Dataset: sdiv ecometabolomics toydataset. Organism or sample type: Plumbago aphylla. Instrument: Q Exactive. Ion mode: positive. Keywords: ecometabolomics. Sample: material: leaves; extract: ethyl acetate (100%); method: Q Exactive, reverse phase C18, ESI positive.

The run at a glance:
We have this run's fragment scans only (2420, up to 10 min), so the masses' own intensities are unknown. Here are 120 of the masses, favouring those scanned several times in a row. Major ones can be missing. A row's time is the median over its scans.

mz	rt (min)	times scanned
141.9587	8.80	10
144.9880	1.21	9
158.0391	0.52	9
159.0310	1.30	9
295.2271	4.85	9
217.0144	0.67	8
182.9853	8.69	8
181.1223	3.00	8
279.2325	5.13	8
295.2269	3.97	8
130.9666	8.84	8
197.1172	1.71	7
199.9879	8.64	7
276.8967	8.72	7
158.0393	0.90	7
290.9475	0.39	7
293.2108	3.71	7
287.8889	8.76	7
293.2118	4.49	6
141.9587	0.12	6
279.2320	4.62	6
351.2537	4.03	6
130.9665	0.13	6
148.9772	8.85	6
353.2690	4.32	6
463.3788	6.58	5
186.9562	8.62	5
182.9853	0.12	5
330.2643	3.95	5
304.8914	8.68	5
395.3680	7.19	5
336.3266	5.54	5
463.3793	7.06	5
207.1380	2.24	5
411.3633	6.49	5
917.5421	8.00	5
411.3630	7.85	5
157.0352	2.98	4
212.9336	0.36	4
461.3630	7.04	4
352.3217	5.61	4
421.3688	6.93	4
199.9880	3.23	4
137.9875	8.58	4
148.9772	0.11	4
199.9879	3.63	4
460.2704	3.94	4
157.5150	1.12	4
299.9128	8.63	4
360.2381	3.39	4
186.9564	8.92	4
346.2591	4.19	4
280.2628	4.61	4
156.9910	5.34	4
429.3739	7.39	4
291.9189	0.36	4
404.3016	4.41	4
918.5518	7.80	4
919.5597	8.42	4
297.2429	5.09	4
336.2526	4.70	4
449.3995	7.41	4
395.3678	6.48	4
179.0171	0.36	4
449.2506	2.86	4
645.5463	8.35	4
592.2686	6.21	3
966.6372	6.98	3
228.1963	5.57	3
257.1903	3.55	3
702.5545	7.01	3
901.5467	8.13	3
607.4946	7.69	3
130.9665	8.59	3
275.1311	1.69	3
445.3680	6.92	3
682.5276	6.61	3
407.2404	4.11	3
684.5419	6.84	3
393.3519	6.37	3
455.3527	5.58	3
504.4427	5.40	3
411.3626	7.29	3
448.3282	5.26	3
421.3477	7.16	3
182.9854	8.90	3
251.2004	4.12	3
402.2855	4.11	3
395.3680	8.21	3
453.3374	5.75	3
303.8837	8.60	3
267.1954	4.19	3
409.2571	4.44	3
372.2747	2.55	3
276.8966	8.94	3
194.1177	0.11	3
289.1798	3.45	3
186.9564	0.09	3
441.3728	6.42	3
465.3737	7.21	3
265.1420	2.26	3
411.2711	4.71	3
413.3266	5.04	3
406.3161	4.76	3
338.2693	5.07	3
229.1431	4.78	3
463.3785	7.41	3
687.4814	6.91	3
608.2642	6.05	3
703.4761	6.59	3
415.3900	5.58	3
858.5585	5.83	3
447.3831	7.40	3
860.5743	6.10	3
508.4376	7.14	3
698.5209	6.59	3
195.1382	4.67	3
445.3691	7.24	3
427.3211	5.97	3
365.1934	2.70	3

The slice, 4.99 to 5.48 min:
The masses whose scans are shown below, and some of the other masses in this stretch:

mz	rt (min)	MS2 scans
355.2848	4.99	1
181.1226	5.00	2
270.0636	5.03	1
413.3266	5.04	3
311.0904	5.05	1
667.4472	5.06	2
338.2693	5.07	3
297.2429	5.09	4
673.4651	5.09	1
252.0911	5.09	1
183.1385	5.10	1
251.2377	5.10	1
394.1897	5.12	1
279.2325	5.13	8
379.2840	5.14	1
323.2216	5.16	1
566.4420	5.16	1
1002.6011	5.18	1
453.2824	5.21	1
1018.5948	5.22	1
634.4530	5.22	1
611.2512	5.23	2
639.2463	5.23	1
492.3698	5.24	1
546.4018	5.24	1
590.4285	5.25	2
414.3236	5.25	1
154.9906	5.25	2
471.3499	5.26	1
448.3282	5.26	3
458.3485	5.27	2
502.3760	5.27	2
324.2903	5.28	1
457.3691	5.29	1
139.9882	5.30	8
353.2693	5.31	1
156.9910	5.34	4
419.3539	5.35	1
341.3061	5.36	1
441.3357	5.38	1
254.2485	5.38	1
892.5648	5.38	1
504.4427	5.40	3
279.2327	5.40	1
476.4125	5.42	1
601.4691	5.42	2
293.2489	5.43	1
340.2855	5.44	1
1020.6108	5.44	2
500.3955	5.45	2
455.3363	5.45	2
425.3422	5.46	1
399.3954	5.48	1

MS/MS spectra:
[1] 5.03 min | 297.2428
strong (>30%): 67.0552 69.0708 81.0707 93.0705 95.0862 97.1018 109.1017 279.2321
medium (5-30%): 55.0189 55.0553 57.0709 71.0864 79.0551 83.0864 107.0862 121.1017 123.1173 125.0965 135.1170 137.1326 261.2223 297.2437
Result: Fragment formulas: 279.2321 C18H31O2+, 95.0862 C7H11+, 81.0707 C6H9+, 67.0552 C5H7+. The ion is C18H33O3+.

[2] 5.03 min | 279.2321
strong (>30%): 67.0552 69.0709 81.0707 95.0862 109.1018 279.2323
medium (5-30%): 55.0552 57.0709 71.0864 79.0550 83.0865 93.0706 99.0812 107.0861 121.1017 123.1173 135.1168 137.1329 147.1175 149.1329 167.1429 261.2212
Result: Fragments: 109.1018 C8H13+, 95.0862 C7H11+, 81.0707 C6H9+, 67.0552 C5H7+. The ion is C18H31O2+. Class: Fatty Acyls.

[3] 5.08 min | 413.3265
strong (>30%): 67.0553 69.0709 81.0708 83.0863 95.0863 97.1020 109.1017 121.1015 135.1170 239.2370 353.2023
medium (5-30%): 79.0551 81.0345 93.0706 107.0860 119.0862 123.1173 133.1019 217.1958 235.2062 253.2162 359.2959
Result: Fragments: 109.1017 C8H13+, 95.0863 C7H11+, 83.0863 C6H11+, 81.0708 C6H9+, 69.0709 C5H9+, 67.0553 C5H7+. The ion is C24H45O5+.

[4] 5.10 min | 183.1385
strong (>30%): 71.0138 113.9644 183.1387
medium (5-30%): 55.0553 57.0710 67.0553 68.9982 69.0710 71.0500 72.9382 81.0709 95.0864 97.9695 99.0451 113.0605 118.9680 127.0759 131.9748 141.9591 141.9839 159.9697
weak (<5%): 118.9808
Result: Assigned ions: 113.0605 C6H9O2+, 81.0709 C6H9+, 71.0138 C3H3O2+. Ion C11H19O2+, likely [M+H]+ of C11H18O2; structure open.
Possible structures for C11H18O2 [M+H]+ (probability): 2-hexyl-2,3-dihydropyran-4-one, CCCCCCC1CC(=O)C=CO1 (0.18) | 4-hexyl-3-hydroxycyclopent-2-en-1-one, CCCCCCC1CC(=O)C=C1O (0.04) | 3-methyl-2-pentyl-2,3-dihydropyran-4-one, CCCCCC1OC=CC(=O)C1C (0.04) | 2-methyl-2-pentyl-3H-pyran-4-one, CCCCCC1(C)CC(=O)C=CO1 (0.04) | none of these (0.70)

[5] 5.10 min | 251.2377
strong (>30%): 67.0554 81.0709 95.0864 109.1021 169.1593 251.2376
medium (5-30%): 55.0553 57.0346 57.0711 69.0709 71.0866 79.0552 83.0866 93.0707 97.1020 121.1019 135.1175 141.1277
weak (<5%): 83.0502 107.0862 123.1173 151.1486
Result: Fragment formulas: 169.1593 C11H21O+, 95.0864 C7H11+, 81.0709 C6H9+, 67.0554 C5H7+. The ion is C17H31O+. Class: Organooxygen compounds.

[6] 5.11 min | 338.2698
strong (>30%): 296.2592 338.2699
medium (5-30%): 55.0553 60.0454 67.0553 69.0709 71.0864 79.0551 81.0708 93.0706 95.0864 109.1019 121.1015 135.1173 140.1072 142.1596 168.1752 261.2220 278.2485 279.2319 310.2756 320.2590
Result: Assigned product ions: 296.2592 C18H34NO2+, 278.2485 C18H32NO+, 261.2220 C18H29O+, 95.0864 C7H11+, 81.0708 C6H9+, 67.0553 C5H7+. The ion is C20H36NO3+.

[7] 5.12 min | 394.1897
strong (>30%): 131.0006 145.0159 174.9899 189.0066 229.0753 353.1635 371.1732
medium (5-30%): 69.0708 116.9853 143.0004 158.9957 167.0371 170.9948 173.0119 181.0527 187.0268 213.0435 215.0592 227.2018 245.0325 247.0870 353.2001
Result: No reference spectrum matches. No formula scored well. Small ions: 69.0708 C5H9+.

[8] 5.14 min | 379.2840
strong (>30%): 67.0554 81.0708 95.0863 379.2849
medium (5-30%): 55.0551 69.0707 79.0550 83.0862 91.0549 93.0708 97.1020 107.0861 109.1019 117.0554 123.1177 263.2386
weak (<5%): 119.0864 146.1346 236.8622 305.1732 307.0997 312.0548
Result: Assigned product ions: 95.0863 C7H11+, 81.0708 C6H9+, 67.0554 C5H7+. The ion is C23H39O4+.

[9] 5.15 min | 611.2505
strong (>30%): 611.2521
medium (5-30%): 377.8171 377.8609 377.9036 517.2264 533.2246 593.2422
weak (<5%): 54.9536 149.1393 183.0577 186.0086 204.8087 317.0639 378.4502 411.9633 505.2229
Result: Ion formula probably C34H35N4O7+.

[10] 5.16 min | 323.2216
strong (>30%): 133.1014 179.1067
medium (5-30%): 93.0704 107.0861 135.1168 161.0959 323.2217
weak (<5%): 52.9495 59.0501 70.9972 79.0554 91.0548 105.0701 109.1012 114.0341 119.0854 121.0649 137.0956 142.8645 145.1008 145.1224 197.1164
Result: Fragment formulas: 179.1067 C11H15O2+, 161.0959 C11H13O+, 107.0861 C8H11+. Ion C19H31O4+, likely [M+H]+ of C19H30O4; structure open.

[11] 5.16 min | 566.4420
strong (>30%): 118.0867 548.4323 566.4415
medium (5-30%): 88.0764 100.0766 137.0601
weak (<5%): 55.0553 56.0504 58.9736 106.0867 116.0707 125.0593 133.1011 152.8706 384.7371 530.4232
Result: Assigned product ions: 548.4323 C33H58NO5+, 137.0601 C8H9O2+, 118.0867 C5H12NO2+. Ion formula probably C33H60NO6+.

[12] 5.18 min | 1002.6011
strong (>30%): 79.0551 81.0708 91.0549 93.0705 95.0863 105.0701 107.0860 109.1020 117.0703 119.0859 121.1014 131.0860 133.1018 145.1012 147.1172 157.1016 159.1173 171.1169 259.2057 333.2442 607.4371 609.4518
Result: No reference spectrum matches. No formula scored well. Small ions: 119.0859 C9H11+, 95.0863 C7H11+, 93.0705 C7H9+, 91.0549 C7H7+, 81.0708 C6H9+.

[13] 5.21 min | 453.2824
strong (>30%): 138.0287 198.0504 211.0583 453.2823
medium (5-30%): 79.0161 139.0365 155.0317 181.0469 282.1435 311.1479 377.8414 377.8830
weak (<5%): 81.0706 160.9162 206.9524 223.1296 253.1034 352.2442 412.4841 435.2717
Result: Peaks explained: 311.1479 C14H24NaO6+, 211.0583 C8H12NaO5+, 181.0469 C7H10NaO4+, 155.0317 C5H8NaO4+, 139.0365 C5H8NaO3+, 79.0161 C3H4NaO+. Ion C23H42NaO7+, likely [M+Na]+ of C23H42O7; structure open.

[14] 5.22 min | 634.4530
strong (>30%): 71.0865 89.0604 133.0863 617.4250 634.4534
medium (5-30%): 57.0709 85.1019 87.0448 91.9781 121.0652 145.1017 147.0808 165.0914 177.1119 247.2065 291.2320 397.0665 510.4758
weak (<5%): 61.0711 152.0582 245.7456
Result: Neutral losses: H3N (ammonia) to 617.4250. Formula C33H60O10, ion [M+NH4]+. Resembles Nonoxynol-9 (C(COCCOCCOCCOCCOCCOCCO)OCCOCCOc1ccc(CCCCCCCCC)cc1) but not peak for peak; possibly an isomer.

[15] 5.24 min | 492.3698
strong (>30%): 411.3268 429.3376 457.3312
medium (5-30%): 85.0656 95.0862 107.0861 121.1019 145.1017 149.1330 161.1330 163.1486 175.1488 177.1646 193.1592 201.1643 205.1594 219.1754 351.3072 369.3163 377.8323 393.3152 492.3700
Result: Assigned ions: 429.3376 C28H45O3+, 411.3268 C28H43O2+. Ion C29H50NO5+, likely [M+NH4]+ of C29H46O5; structure open.

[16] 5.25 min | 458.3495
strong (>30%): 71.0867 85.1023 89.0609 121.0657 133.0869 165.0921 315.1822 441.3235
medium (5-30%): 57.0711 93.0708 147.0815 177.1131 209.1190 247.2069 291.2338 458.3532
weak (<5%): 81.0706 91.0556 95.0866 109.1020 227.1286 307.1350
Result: Fragments: 441.3235 C25H45O6+, 315.1822 C16H27O6+. Tentatively CCCCCCC(C)(C)c1ccc(OCCOCCOCCOCCOCCO)cc1 or a related isomer (C25H44O6, [M+NH4]+). Class: Benzene and substituted derivatives.
Possible structures for C25H44O6 [M+NH4]+ (probability): CCCCCCC(C)(C)c1ccc(OCCOCCOCCOCCOCCO)cc1 (0.40) | CCCCCCCCCc1ccc(OCCOCCOCCOCCOCCO)cc1 (0.12) | CCC(C)CCC(CC)c1ccc(OCCOCCOCCOCCOCCO)cc1 (0.03) | none of these (0.45)

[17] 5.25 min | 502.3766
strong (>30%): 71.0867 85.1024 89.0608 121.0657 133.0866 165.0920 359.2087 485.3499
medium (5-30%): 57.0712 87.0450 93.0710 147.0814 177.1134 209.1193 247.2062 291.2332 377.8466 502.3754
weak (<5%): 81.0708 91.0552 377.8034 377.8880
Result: Assigned ions: 485.3499 C27H49O7+, 121.0657 C8H9O+, 71.0867 C5H11+. Ion C27H52NO7+, likely [M+NH4]+ of C27H48O7; structure open. Class: Benzene and substituted derivatives.
Possible structures for C27H48O7 [M+NH4]+ (probability): CCCCCCC(C)(C)c1ccc(OCCOCCOCCOCCOCCOCCO)cc1 (0.21) | CCCCCCCCCc1ccc(OCCOCCOCCOCCOCCOCCO)cc1 (0.14) | none of these (0.65)

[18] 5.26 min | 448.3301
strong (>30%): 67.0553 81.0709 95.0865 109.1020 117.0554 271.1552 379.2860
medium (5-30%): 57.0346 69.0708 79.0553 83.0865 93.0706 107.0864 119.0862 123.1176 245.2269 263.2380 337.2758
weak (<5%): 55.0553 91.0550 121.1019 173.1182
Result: Appears at about the same time as scan 13, and together they fit one molecule, C23H42O7, as [M+Na]+ there and [M+NH4]+ here. That would make the ion C23H46NO7+.

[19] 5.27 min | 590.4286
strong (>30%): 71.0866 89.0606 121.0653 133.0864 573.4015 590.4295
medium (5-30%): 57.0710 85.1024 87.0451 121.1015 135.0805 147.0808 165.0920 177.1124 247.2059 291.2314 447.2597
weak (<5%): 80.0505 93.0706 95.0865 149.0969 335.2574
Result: Fragment formulas: 573.4015 C31H57O9+, 247.2059 C17H27O+, 121.0653 C8H9O+, 85.1024 C6H13+, 71.0866 C5H11+, 57.0710 C4H9+. Tentatively CCCCCCCCCc1ccc(OCCOCCOCCOCCOCCOCCOCCOCCO)cc1 or a related isomer (C31H56O9, [M+NH4]+). Class: Phenol ethers.
Possible structures for C31H56O9 [M+NH4]+ (probability): CCCCCCCCCc1ccc(OCCOCCOCCOCCOCCOCCOCCOCCO)cc1 (0.42) | CCCCCCC(C)(C)c1ccc(OCCOCCOCCOCCOCCOCCOCCOCCO)cc1 (0.07) | CCC(C)CCC(CC)c1ccc(OCCOCCOCCOCCOCCOCCOCCOCCO)cc1 (0.03) | none of these (0.48)

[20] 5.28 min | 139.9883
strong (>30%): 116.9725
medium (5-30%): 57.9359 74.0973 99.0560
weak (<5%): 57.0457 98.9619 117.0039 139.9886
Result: Likely inorganic or metal-containing ion. A better scan would help confirm this.

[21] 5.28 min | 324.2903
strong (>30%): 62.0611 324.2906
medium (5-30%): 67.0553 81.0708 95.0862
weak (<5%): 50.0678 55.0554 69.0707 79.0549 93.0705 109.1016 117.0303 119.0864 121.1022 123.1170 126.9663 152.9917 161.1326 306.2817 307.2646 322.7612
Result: Assigned product ions: 81.0708 C6H9+, 62.0611 C2H8NO+. [M+H]+ of NAE 18:2, C20H37NO2.

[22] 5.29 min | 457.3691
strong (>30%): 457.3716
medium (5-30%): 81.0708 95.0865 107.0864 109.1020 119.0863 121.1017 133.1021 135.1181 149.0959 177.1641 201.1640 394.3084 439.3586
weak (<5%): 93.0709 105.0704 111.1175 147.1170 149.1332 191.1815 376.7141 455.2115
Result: Assigned ions: 95.0865 C7H11+, 81.0708 C6H9+. The ion is C30H49O3+. Class: Prenol lipids.

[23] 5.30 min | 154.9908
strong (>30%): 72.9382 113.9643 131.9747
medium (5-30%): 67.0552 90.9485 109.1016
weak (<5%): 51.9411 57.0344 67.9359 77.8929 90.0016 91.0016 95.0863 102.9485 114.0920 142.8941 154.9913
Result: Likely inorganic or metal-containing ion.

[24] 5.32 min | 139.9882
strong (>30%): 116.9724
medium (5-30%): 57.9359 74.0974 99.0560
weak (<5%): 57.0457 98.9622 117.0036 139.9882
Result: Likely inorganic or metal-containing ion. A better scan would help confirm this.

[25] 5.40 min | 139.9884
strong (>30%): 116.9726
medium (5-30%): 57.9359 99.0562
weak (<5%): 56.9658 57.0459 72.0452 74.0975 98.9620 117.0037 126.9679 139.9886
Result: Likely inorganic or metal-containing ion. A better scan would help confirm this.

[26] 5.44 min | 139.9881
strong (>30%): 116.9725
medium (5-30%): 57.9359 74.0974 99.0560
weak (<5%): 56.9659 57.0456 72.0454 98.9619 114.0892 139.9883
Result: Likely inorganic or metal-containing ion. A better scan would help confirm this.

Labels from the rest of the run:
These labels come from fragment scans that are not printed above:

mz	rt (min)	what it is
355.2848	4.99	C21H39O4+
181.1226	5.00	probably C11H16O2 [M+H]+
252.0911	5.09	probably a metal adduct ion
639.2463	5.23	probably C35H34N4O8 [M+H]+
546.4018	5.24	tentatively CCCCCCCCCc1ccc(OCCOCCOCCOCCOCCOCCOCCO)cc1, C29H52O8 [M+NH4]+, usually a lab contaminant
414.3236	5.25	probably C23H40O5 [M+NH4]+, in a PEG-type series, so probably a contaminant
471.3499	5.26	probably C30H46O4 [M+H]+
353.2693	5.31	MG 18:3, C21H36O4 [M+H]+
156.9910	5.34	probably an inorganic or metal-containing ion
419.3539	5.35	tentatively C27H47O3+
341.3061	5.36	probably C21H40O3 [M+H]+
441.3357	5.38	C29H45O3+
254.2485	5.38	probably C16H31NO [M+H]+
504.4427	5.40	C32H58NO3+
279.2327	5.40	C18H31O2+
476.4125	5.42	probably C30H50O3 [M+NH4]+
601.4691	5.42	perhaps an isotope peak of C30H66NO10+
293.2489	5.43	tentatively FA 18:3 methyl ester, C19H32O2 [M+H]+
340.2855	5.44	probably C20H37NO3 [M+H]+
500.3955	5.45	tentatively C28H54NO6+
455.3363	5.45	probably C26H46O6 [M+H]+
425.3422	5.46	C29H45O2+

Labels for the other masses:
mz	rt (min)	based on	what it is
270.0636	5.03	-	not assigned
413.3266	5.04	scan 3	C24H45O5+
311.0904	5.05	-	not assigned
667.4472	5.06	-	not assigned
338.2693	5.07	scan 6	C20H36NO3+
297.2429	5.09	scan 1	C18H33O3+
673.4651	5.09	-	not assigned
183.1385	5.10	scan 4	probably C11H18O2 [M+H]+
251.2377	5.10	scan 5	C17H31O+
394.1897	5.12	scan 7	not assigned
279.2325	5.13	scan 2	C18H31O2+
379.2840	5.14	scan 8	C23H39O4+
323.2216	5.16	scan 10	probably C19H30O4 [M+H]+
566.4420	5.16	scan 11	tentatively C33H60NO6+
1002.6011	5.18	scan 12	not assigned
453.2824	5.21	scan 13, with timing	probably [M+Na]+ of the molecule that gives 448.3282 (C23H42O7)
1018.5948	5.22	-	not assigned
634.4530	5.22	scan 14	tentatively Nonoxynol-9 or an isomer, C33H60O10 [M+NH4]+, usually a lab contaminant
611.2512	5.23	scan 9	tentatively C34H35N4O7+
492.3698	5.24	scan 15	probably C29H46O5 [M+NH4]+
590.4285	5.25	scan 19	tentatively CCCCCCCCCc1ccc(OCCOCCOCCOCCOCCOCCOCCOCCO)cc1 or an isomer, C31H56O9 [M+NH4]+, usually a lab contaminant
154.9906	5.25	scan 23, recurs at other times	probably an inorganic or metal-containing ion (perhaps background, or a peak's tail)
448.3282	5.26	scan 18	probably C23H42O7 [M+NH4]+
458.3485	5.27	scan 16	tentatively CCCCCCC(C)(C)c1ccc(OCCOCCOCCOCCOCCO)cc1 or an isomer, C25H44O6 [M+NH4]+, usually a lab contaminant
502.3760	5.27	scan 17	probably C27H48O7 [M+NH4]+, in a PEG-type series, so probably a contaminant
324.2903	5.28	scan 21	NAE 18:2, C20H37NO2 [M+H]+
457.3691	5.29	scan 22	C30H49O3+
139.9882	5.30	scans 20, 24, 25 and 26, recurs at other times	probably an inorganic or metal-containing ion (perhaps background, or a peak's tail)
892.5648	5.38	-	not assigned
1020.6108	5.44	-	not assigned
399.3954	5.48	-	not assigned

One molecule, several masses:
- At 5.26 min, 2 masses probably come from one molecule, C23H42O7: 448.3282 [M+NH4]+ and 453.2824 [M+Na]+.